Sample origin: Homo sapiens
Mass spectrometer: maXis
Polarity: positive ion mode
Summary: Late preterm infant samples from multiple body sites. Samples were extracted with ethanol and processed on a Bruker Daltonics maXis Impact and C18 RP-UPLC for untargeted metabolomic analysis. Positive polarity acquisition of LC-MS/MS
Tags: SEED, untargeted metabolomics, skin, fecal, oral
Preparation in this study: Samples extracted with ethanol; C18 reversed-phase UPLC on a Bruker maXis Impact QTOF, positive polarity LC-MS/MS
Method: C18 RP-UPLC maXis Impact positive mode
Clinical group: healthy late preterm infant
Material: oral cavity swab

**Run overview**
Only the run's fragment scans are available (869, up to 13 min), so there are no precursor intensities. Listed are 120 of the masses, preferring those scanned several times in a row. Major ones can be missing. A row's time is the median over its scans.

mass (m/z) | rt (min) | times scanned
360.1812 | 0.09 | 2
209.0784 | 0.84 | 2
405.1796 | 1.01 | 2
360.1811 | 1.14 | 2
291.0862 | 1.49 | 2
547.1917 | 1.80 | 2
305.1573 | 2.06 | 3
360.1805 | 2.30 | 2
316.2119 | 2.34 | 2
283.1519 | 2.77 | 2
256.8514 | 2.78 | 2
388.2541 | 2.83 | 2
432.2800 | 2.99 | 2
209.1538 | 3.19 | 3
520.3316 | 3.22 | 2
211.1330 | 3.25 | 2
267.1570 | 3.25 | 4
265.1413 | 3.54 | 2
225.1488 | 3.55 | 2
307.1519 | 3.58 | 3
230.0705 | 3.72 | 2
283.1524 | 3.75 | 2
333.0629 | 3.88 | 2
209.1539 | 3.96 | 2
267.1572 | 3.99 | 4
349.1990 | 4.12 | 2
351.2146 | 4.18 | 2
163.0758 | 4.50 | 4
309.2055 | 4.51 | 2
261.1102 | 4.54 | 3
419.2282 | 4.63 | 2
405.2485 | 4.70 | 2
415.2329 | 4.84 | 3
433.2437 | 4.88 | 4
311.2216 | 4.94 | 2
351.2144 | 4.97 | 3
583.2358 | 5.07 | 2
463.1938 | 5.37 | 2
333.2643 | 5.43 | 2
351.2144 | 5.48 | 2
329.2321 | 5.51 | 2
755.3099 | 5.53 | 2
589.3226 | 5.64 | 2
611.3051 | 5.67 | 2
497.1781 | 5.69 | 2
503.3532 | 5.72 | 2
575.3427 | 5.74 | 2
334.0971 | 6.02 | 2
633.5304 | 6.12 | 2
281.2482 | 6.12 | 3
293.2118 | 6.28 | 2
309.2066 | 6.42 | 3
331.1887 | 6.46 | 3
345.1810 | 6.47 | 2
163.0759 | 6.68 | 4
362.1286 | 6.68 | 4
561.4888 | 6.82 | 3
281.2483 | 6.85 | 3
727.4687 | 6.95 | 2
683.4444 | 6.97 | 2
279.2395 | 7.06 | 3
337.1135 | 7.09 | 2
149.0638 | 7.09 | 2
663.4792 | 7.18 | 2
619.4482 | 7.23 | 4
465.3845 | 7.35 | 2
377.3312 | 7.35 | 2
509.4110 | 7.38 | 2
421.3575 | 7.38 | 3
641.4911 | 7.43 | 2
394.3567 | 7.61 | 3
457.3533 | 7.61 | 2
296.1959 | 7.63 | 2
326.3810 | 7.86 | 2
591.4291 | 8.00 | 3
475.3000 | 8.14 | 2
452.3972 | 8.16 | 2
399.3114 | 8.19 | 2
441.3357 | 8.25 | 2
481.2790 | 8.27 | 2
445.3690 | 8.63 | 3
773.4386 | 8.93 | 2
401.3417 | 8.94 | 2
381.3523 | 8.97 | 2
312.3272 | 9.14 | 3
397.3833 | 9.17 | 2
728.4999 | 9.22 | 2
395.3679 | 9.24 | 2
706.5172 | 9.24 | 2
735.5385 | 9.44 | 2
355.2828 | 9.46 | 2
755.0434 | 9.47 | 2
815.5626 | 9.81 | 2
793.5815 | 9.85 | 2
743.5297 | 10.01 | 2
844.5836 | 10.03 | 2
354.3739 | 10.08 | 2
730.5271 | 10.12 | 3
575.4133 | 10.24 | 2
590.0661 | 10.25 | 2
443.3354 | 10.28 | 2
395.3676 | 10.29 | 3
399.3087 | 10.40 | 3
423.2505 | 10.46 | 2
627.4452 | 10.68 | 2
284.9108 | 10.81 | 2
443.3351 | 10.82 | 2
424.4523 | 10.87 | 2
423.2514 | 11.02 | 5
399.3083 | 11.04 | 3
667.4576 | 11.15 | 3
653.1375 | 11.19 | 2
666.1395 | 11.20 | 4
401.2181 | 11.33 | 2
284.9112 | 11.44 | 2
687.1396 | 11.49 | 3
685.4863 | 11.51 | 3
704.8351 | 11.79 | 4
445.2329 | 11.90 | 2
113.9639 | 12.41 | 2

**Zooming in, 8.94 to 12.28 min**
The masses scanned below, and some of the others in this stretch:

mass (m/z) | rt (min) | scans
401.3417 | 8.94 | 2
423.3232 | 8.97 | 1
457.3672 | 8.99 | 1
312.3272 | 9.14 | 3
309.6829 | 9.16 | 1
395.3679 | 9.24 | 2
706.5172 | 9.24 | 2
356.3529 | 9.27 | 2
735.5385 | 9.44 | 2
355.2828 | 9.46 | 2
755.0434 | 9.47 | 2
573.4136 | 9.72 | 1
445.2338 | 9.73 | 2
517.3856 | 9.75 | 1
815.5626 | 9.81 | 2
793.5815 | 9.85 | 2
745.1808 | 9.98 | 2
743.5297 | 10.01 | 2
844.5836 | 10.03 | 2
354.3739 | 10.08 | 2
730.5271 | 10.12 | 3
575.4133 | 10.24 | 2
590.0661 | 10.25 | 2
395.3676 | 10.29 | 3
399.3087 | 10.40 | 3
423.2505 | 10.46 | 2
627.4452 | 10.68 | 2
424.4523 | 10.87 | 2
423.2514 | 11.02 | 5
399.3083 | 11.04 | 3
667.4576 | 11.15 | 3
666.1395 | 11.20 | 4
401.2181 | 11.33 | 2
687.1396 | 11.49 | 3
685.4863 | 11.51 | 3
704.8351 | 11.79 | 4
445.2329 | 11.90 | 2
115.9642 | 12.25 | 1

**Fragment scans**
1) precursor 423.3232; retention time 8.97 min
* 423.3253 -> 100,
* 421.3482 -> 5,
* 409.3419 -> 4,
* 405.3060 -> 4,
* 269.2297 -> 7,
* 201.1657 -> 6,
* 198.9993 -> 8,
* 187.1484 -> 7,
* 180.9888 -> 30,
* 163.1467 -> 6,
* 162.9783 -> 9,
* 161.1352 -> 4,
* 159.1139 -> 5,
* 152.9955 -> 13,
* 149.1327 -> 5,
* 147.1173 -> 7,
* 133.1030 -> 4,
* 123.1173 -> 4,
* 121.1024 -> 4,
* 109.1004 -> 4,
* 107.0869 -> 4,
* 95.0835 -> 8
The ion is C27H44NaO2+. Another ion of the same compound would help confirm this.

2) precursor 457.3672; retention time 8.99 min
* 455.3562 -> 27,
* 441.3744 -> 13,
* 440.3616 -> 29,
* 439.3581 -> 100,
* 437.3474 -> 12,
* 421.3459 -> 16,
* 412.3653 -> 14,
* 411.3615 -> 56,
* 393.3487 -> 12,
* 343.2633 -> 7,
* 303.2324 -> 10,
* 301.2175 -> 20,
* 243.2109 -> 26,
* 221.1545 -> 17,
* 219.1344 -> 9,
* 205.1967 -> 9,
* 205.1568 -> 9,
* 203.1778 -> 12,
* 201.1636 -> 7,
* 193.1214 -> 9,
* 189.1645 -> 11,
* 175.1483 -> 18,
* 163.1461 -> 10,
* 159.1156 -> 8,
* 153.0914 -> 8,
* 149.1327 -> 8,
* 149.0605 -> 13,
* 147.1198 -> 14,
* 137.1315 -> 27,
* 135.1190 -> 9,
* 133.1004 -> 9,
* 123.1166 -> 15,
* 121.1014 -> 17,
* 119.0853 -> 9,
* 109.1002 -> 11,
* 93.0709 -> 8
The ion is C30H49O3+. A better scan would help confirm this. Confidence 0.96.
Peaks: 439.3581 C30H47O2+ (H2O lost) | 421.3459 C30H45O+ (2 H2O lost) | 411.3615 C29H47O+ (CH2O2 lost) | 393.3487 C29H45+ (CH2O2 + H2O lost) | 343.2633 C23H35O2+ | 303.2324 C20H31O2+ | 301.2175 C20H29O2+ | 243.2109 C18H27+ | 221.1545 C14H21O2+ | 205.1967 C15H25+ | 201.1636 C15H21+ | 193.1214 C12H17O2+ | 189.1645 C14H21+ | 175.1483 C13H19+ | 153.0914 C9H13O2+ | 149.1327 C11H17+ | 149.0605 C9H9O2+ | 137.1315 C10H17+ | 133.1004 C10H13+ | 123.1166 C9H15+ | 121.1014 C9H13+ | 119.0853 C9H11+ | 109.1002 C8H13+ | 93.0709 C7H9+

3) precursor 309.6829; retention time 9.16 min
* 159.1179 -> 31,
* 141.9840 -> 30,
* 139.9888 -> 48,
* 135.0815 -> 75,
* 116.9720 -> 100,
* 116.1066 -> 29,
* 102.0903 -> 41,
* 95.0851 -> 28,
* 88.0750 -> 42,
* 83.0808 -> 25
Fragments with one fitting formula: 88.0750 C4H10NO+. Formula: undetermined. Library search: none.

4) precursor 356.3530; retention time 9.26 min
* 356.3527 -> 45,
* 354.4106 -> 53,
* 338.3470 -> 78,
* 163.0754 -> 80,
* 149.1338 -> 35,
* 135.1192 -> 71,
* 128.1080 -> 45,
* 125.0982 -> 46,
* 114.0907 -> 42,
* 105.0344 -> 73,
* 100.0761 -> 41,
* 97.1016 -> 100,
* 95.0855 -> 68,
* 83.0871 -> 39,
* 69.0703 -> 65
The ion is C22H46NO2+.

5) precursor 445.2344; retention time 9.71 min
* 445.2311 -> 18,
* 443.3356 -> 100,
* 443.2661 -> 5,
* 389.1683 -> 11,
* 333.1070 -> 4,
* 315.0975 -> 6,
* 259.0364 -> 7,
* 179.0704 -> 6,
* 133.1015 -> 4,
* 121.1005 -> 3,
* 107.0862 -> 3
Best ion formula, uncertain: C20H39NaO7P+. Much of the strong signal is not assigned to this ion.

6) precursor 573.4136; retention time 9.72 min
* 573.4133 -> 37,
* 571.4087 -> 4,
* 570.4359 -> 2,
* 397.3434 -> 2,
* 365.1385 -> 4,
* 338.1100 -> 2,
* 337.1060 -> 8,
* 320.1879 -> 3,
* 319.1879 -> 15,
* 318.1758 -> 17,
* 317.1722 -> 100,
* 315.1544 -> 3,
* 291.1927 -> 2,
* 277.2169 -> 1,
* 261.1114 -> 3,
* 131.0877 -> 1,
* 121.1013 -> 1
Likely formula C33H58O6 ([M+Na]+, ion C33H58NaO6+). Confidence 0.79.
Peaks: 319.1879 C17H28NaO4+ | 317.1722 C17H26NaO4+

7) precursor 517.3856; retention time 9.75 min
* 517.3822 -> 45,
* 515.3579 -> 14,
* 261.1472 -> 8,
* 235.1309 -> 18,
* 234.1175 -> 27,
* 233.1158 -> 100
Likely formula C30H54O5 ([M+Na]+, ion C30H54NaO5+). Confidence 0.88.
Peaks: 517.3822 C30H54NaO5+ (precursor) | 235.1309 C12H20NaO3+

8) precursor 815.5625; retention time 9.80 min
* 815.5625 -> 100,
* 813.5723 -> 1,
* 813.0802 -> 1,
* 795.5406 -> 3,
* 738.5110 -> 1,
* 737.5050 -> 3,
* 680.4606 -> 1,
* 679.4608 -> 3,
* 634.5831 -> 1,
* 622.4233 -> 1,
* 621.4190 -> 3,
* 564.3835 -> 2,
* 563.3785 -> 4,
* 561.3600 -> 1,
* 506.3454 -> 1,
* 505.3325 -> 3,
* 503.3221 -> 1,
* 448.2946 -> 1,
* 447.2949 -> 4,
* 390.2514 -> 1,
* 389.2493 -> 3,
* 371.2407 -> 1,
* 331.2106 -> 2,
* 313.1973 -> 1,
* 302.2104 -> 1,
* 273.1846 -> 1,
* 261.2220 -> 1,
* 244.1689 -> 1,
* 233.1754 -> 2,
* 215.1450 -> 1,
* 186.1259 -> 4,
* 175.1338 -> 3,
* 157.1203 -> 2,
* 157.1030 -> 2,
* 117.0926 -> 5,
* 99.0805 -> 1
Best ion formula, uncertain: C46H81NaO8P+. Another ion of the same compound would help confirm this.

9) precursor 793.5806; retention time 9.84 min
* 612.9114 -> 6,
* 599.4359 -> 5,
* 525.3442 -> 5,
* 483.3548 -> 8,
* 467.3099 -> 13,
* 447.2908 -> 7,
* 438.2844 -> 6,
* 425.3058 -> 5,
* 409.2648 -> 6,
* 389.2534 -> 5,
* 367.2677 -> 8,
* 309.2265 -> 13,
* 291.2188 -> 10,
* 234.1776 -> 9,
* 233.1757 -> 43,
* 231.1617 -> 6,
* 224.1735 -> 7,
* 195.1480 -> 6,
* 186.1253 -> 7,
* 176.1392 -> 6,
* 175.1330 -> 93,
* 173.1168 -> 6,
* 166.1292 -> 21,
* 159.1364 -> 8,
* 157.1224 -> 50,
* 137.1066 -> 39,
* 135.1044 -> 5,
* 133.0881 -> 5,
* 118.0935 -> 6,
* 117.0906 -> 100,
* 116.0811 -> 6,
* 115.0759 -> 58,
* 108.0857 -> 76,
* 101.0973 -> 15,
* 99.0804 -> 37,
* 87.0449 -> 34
Fragments with one fitting formula: 101.0973 C6H13O+, 87.0449 C4H7O2+. Formula: undetermined. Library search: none.

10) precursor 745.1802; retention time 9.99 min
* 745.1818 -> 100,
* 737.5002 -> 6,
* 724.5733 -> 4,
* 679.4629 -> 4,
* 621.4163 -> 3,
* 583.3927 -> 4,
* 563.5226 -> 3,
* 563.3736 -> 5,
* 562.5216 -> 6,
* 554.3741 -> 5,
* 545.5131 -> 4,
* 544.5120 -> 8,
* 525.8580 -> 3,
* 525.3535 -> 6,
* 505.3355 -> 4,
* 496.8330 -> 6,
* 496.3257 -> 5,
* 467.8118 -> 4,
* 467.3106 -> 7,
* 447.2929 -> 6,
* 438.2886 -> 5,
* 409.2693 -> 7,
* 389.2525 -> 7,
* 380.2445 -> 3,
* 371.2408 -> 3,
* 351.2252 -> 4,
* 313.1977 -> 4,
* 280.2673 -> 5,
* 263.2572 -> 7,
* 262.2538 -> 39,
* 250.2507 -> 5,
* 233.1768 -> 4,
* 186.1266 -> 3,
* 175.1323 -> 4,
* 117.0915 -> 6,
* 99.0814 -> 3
Fragments with one fitting formula: 99.0814 C6H11O+. Formula: undetermined. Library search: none.

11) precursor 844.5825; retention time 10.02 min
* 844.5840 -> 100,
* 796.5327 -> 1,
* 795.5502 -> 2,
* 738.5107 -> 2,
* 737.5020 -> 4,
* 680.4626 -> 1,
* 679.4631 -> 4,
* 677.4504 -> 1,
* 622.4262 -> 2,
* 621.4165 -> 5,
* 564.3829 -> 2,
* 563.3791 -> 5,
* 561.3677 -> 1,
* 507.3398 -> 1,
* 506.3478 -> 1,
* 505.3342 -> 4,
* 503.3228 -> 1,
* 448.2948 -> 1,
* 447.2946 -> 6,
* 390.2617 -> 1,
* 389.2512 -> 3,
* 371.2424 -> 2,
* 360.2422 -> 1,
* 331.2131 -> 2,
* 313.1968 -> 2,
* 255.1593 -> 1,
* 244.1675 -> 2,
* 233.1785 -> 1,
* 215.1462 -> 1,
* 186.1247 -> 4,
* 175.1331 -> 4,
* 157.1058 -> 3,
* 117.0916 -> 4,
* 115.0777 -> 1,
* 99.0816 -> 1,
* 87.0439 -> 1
Fragments with one fitting formula: 99.0816 C6H11O+, 87.0439 C4H7O2+. Formula: undetermined. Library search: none.

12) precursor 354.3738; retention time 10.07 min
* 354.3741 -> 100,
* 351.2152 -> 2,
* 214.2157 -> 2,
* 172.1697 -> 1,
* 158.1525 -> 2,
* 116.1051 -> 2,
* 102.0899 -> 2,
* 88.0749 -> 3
The ion is C23H48NO+. A better scan would help confirm this.

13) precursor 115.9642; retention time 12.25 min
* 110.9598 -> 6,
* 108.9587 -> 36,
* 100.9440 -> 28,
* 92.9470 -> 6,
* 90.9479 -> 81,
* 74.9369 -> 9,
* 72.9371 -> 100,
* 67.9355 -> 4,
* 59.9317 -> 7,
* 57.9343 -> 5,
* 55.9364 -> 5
Reads as inorganic or metal-containing ion. Confidence 0.80.

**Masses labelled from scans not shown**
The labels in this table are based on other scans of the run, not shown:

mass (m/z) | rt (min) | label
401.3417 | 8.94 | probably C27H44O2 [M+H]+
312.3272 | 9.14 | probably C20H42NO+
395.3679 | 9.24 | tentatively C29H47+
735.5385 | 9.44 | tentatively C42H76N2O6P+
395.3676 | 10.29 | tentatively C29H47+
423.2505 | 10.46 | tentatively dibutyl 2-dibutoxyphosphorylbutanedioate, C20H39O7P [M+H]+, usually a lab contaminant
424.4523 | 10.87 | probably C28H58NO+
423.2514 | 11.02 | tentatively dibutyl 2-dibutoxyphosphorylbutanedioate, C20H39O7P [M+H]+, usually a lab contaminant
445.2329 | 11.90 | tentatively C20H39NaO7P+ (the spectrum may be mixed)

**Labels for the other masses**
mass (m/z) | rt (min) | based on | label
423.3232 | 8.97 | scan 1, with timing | probably [M+Na]+ of the molecule that gives 401.3417 (C27H44O2)
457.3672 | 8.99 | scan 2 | probably C30H49O3+
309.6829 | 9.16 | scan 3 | unlabelled
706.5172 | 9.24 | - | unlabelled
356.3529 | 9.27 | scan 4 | probably C22H46NO2+
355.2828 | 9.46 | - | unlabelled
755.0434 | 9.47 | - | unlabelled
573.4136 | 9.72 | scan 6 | probably C33H58O6 [M+Na]+
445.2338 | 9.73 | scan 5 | tentatively C20H39NaO7P+ (the spectrum may be mixed)
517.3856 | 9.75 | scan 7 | probably C30H54O5 [M+Na]+
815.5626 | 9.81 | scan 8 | tentatively C46H81NaO8P+
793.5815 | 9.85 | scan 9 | unlabelled
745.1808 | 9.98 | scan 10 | unlabelled
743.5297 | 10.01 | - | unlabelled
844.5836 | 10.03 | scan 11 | unlabelled
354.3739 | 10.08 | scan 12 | probably C23H48NO+
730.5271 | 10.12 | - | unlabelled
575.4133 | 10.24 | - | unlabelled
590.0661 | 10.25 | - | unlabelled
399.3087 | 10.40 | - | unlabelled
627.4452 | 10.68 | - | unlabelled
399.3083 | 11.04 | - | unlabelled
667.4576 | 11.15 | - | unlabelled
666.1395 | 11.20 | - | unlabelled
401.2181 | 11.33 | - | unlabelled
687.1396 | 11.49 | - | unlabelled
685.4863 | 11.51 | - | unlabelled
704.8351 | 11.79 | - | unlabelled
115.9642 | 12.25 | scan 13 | probably an inorganic or metal-containing ion

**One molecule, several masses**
- At 8.94 min, 2 masses probably come from one molecule, C27H44O2: 401.3417 [M+H]+ and 423.3232 [M+Na]+.